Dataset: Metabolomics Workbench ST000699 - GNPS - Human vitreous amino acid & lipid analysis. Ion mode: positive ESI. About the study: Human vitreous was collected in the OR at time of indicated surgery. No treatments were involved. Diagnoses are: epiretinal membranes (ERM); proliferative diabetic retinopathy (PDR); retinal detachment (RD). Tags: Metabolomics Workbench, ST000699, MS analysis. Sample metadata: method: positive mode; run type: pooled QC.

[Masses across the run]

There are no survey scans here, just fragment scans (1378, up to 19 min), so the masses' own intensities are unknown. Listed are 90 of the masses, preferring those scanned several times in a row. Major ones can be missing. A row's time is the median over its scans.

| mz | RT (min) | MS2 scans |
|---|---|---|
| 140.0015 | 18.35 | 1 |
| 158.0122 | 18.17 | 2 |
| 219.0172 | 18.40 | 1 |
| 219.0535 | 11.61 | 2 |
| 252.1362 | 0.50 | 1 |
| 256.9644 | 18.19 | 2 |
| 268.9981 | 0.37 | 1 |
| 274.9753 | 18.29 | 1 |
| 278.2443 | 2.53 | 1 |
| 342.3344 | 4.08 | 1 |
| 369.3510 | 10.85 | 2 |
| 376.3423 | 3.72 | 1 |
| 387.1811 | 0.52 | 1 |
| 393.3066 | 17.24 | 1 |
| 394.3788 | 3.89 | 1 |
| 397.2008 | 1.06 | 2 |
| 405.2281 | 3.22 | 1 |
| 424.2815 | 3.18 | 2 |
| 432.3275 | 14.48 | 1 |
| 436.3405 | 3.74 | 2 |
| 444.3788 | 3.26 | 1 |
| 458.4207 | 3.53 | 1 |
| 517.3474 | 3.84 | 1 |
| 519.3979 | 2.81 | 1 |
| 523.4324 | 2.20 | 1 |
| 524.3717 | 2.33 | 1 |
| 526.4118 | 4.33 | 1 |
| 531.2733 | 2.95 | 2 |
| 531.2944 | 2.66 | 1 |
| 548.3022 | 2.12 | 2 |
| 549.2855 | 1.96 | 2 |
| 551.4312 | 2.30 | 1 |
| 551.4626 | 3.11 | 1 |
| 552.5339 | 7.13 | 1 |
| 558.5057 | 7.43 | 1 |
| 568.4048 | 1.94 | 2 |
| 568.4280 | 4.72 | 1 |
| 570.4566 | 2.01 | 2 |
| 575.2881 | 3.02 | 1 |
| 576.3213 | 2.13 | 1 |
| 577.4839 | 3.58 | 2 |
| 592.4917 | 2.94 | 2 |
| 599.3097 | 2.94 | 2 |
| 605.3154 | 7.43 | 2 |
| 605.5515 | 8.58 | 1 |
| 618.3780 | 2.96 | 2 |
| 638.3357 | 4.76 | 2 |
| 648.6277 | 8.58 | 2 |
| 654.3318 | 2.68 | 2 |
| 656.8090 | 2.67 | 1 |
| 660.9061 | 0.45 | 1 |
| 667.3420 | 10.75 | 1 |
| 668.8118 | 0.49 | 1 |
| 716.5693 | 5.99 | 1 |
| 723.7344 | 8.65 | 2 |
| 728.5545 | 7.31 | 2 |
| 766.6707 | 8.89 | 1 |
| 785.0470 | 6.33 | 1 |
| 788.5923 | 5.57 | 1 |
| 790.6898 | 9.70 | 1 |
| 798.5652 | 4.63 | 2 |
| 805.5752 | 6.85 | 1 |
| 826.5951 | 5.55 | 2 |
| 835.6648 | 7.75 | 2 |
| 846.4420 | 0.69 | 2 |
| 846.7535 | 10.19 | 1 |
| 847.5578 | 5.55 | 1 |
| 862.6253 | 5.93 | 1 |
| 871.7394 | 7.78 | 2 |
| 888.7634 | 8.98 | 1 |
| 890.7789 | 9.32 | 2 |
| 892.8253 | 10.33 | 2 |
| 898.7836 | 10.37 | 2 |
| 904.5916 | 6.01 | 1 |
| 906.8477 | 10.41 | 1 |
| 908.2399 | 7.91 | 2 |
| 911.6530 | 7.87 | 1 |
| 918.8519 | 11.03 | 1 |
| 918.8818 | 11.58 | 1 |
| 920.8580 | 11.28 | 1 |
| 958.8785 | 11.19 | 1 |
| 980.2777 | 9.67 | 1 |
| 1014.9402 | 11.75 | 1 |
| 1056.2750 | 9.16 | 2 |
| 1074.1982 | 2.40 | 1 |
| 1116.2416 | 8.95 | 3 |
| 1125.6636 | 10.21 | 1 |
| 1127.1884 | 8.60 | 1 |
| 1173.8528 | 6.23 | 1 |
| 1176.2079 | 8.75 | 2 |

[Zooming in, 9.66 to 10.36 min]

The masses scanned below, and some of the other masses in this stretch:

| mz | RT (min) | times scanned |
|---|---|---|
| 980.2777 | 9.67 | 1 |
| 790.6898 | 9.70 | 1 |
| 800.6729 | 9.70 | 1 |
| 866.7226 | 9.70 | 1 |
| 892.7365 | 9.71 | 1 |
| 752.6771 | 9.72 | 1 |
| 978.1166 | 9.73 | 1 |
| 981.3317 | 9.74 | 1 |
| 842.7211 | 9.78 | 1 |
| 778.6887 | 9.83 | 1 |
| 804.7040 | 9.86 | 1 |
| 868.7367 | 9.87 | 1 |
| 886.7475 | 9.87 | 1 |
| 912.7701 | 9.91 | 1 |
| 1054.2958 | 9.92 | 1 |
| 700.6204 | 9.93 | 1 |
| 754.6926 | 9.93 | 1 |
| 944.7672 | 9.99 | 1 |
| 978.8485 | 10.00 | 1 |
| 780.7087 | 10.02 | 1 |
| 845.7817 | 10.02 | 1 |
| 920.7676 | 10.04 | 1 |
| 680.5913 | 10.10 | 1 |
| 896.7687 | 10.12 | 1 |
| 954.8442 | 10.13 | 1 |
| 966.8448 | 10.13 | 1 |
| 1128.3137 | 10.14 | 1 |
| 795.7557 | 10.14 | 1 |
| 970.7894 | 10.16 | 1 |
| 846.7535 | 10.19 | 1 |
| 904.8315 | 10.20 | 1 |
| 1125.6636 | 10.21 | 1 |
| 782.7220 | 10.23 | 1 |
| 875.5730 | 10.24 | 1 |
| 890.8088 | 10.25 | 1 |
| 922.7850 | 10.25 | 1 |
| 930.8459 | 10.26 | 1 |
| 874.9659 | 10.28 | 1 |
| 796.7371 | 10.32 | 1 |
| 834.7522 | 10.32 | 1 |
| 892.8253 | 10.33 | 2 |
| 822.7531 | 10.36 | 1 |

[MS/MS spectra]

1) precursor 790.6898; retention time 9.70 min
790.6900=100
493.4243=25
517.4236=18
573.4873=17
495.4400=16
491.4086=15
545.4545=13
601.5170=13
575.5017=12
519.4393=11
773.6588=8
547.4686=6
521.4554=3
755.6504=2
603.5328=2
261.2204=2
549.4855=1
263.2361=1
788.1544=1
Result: Composition C49H92NO6+; not identified further. Confidence 1.00.
Peak assignments: 261.2204 C18H29O+; 263.2361 C18H31O+; 491.4086 C31H55O4+; 493.4243 C31H57O4+; 495.4400 C31H59O4+; 517.4236 C33H57O4+; 519.4393 C33H59O4+; 521.4554 C33H61O4+; 545.4545 C35H61O4+; 549.4855 C35H65O4+; 573.4873 C37H65O4+; 575.5017 C37H67O4+; 601.5170 C39H69O4+ loss of C10H23NO2; 603.5328 C39H71O4+ loss of C10H21NO2; 790.6900 precursor

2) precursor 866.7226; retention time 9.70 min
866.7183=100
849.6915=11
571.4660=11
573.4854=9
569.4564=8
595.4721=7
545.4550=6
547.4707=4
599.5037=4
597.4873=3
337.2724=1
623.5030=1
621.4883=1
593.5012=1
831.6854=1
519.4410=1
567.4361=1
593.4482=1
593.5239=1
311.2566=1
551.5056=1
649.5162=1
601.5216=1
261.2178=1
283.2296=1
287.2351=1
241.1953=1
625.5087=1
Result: Composition C55H96NO6+; not identified further. Confidence 0.99. Class: Glycerolipids.
Peak assignments: 241.1953 C18H25+; 311.2566 C19H35O3+; 337.2724 C21H37O3+; 519.4410 C33H59O4+; 545.4550 C35H61O4+; 547.4707 C35H63O4+; 551.5056 C35H67O4+; 569.4564 C37H61O4+; 573.4854 C37H65O4+; 595.4721 C39H63O4+; 597.4873 C39H65O4+; 599.5037 C39H67O4+; 601.5216 C39H69O4+; 621.4883 C41H65O4+; 623.5030 C41H67O4+; 649.5162 C43H69O4+; 831.6854 C55H91O5+ loss of H2O + NH3; 866.7183 precursor

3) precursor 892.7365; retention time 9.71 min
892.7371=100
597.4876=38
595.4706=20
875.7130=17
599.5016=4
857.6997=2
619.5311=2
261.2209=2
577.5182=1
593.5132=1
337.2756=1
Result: Level 3: TG 54:8 | C57H94O6 | [M+NH4]+.
Peak assignments: 261.2209 C18H29O+; 595.4706 C39H63O4+; 597.4876 C39H65O4+; 599.5016 C39H67O4+; 619.5311 C39H71O5+; 857.6997 C57H93O5+ loss of H2O + NH3; 875.7130 C57H95O6+ loss of NH3; 892.7371 precursor

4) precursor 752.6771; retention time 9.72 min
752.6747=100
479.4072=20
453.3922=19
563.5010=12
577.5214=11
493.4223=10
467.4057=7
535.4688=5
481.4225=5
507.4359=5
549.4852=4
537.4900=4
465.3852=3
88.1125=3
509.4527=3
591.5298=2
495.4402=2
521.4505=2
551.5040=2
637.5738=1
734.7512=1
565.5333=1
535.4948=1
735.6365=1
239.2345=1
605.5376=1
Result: Composition C46H90NO6+; not identified further. Confidence 1.00.
Peak assignments: 453.3922 C28H53O4+; 465.3852 C28H51NO4+•; 479.4072 C30H55O4+; 495.4402 C31H59O4+; 537.4900 C34H65O4+; 549.4852 C35H65O4+; 551.5040 C35H67O4+; 563.5010 C36H67O4+ loss of C10H23NO2; 577.5214 C37H69O4+ loss of C9H21NO2; 637.5738 C40H77O5+ loss of C6H13NO; 752.6747 precursor

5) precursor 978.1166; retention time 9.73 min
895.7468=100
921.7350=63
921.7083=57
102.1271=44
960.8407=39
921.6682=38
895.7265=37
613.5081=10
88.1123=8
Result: Low-mass fragments fit 102.1271 C6H16N+, 88.1123 C5H14N+. No confident formula. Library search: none.

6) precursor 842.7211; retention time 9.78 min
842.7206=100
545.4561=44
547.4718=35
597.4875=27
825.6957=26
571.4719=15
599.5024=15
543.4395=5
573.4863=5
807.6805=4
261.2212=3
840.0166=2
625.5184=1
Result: [M+NH4]+ of TG 50:5, C53H92O6 (rule-based lipid annotation). Only the total of carbons and double bonds is known.
Peak assignments: 261.2212 C18H29O+; 543.4395 C35H59O4+; 545.4561 C35H61O4+; 547.4718 C35H63O4+; 571.4719 C37H63O4+; 573.4863 C37H65O4+; 597.4875 C39H65O4+; 599.5024 C39H67O4+; 825.6957 C53H93O6+ loss of NH3; 842.7206 precursor

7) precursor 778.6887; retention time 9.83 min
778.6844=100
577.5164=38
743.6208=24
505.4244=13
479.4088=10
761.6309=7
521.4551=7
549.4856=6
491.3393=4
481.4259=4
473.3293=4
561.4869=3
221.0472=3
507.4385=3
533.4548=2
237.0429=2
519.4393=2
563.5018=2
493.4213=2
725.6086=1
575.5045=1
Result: Lipid: TG 45:2 (C48H88O6, [M+NH4]+).
Peak assignments: 479.4088 C30H55O4+; 481.4259 C30H57O4+; 505.4244 C32H57O4+; 507.4385 C32H59O4+; 519.4393 C33H59O4+; 521.4551 C33H61O4+; 533.4548 C34H61O4+; 549.4856 C35H65O4+; 561.4869 C36H65O4+; 563.5018 C36H67O4+; 577.5164 C37H69O4+; 778.6844 precursor

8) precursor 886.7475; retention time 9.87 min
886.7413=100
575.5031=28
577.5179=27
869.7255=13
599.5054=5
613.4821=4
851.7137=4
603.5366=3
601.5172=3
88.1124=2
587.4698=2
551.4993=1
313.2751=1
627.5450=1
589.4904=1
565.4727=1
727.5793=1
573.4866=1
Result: Losses from the precursor: NH3 to 869.7255, H2O + NH3 to 851.7137. Low-mass fragments fit 88.1124 C5H14N+. No confident formula. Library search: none.

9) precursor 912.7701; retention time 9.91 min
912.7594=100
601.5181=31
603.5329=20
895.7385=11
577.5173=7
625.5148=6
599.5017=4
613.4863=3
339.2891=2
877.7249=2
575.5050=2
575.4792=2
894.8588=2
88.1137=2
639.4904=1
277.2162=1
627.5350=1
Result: Tentative composition C57H102NO7+.
Peak assignments: 339.2891 C21H39O3+; 575.5050 C37H67O4+; 577.5173 C37H69O4+; 599.5017 C39H67O4+; 601.5181 C39H69O4+; 603.5329 C39H71O4+; 613.4863 C39H65O5+; 877.7249 C57H97O6+ loss of H2O + NH3; 895.7385 C57H99O7+ loss of NH3; 912.7594 precursor

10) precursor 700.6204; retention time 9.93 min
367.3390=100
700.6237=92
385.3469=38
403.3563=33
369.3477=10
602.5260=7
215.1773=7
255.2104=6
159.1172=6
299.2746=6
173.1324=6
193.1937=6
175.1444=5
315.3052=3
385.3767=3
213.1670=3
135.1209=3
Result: Tentative composition C45H82NO4+. Confidence 0.65.
Peak assignments: 159.1172 C12H15+; 173.1324 C13H17+; 255.2104 C19H27+; 299.2746 C22H35+; 367.3390 C27H43+; 385.3469 C27H45O+; 403.3563 C27H47O2+; 700.6237 precursor
Chance of each structure for C45H78O4 [M+NH4]+: CCCCCCCCC1OC1CCCCCCCC(=O)OC1CCC2(C)C3CCC4(C)C(C(C)CCCC(C)C)CCC4C3CC3OC32C1 (13%); CCCCCCC(O)CC=CCCCCCCCC(=O)OC1CC(O)CC2=CCC3C4CCC(C(C)CCCC(C)C)C4(C)CCC3C21C (11%); CCCCCC=CCC=CCCCCCCCC(=O)OC1CCC2(C)C3CCC4(C)C(C(C)CCCC(C)C)CCC4C3CC(O)C2(O)C1 (in silico) (5%); CCCCCC=CCC=CCCCCCCCC(=O)OC1CC2C3CCC(C(C)CCCC(C)C)C3(C)CCC2C2(C)CCC(O)CC12O (in silico) (3%); other (68%)

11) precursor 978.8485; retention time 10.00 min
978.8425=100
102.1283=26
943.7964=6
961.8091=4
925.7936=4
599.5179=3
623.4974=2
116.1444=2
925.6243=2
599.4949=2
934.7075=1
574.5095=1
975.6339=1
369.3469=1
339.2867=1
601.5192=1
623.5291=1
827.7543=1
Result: Low-mass fragments fit 116.1444 C7H18N+, 102.1283 C6H16N+. No confident formula. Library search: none.

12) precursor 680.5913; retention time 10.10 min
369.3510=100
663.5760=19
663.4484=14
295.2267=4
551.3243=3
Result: C45H78NO3+; most likely C45H74O3 as [M+NH4]+. No structure assigned. Confidence 0.99.
Peak assignments: 295.2267 C18H31O3+; 369.3510 C27H45+; 663.5760 C45H75O3+ loss of NH3

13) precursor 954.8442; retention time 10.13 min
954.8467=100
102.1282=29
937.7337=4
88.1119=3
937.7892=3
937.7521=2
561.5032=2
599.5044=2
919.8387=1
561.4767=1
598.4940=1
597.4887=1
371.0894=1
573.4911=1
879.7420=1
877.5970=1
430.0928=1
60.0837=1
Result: Tentative composition C61H112NO6+. A better scan would help confirm this. Confidence 0.79.
Peak assignments: 573.4911 C37H65O4+; 597.4887 C39H65O4+; 599.5044 C39H67O4+; 954.8467 precursor

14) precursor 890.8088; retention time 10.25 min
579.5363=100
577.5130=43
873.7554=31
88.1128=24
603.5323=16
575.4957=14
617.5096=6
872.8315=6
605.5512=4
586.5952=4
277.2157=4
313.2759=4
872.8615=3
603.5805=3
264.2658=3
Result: Composition C56H108NO6+; not identified further. Confidence 0.98.
Peak assignments: 575.4957 C36H65NO4+•; 579.5363 C37H71O4+; 586.5952 C40H76NO+; 603.5323 C39H71O4+; 605.5512 C39H73O4+

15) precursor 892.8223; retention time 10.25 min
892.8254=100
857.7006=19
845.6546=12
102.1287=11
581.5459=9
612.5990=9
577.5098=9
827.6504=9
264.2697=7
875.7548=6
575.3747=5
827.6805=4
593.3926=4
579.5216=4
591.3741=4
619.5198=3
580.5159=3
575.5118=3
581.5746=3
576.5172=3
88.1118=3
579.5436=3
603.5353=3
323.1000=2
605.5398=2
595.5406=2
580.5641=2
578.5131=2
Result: Composition C56H108NO6+; not identified further. What was isolated is the M+2 isotope of that ion.

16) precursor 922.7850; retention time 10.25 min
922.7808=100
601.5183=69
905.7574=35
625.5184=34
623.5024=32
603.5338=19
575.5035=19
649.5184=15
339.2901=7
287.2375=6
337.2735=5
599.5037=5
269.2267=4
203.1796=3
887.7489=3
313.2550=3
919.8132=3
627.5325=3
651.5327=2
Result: Lipid: TG 56:7 (C59H100O6, [M+NH4]+).
Peak assignments: 203.1796 C15H23+; 269.2267 C20H29+; 287.2375 C20H31O+; 313.2550 C22H33O+; 337.2735 C21H37O3+; 339.2901 C21H39O3+; 575.5035 C37H67O4+; 599.5037 C39H67O4+; 601.5183 C39H69O4+; 603.5338 C39H71O4+; 623.5024 C41H67O4+; 625.5184 C41H69O4+; 649.5184 C43H69O4+; 887.7489 C59H99O5+ loss of H2O + NH3; 905.7574 C59H101O6+ loss of NH3; 922.7808 precursor

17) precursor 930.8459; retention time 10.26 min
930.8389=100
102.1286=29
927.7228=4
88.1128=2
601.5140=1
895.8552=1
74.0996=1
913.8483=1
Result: Low-mass fragments fit 102.1286 C6H16N+, 88.1128 C5H14N+. No confident formula. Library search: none.

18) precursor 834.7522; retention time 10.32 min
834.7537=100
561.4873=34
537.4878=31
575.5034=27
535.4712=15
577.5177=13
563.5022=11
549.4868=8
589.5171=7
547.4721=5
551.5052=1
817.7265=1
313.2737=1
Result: Level 3: TG 49:2 | C52H96O6 | [M+NH4]+.
Peak assignments: 535.4712 C34H63O4+; 537.4878 C34H65O4+; 547.4721 C35H63O4+; 549.4868 C35H65O4+; 551.5052 C35H67O4+; 561.4873 C36H65O4+; 563.5022 C36H67O4+; 575.5034 C37H67O4+; 577.5177 C37H69O4+; 589.5171 C38H69O4+; 834.7537 precursor

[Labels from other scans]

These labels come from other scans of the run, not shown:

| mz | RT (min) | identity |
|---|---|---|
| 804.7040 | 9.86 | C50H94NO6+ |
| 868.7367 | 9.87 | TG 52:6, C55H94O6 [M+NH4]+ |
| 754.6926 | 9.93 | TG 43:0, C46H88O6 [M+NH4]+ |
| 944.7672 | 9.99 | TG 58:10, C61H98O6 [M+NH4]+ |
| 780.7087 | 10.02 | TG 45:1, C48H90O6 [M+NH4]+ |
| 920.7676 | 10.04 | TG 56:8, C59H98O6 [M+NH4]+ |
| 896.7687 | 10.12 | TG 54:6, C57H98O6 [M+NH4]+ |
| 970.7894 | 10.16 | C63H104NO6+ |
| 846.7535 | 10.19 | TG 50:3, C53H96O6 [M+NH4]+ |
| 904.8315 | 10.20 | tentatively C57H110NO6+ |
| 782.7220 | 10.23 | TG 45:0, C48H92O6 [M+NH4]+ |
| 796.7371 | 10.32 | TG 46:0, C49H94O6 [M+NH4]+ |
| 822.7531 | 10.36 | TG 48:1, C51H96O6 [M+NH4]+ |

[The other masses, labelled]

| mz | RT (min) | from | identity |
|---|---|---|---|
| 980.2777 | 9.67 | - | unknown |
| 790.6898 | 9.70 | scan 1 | C49H92NO6+ |
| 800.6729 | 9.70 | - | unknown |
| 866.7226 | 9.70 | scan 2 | C55H96NO6+ |
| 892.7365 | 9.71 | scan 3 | TG 54:8, C57H94O6 [M+NH4]+ |
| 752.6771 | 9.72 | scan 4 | C46H90NO6+ |
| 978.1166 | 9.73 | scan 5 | unknown |
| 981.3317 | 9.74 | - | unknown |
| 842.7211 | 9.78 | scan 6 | TG 50:5, C53H92O6 [M+NH4]+ |
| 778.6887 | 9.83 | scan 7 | TG 45:2, C48H88O6 [M+NH4]+ |
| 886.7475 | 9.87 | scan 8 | unknown |
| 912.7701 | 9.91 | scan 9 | tentatively C57H102NO7+ |
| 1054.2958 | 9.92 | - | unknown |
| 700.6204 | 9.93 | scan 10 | tentatively C45H82NO4+ |
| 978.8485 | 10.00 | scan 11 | unknown |
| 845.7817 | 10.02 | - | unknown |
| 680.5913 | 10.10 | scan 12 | probably C45H74O3 [M+NH4]+ |
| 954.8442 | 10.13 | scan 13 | tentatively C61H112NO6+ |
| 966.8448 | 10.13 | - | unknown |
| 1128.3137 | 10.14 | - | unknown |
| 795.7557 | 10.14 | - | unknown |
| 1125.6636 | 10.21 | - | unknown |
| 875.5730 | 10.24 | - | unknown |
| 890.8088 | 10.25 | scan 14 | C56H108NO6+ |
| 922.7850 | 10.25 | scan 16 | TG 56:7, C59H100O6 [M+NH4]+ |
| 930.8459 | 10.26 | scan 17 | unknown |
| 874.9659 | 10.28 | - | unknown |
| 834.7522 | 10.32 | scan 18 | TG 49:2, C52H96O6 [M+NH4]+ |
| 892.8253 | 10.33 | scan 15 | perhaps an isotope peak of C56H108NO6+ |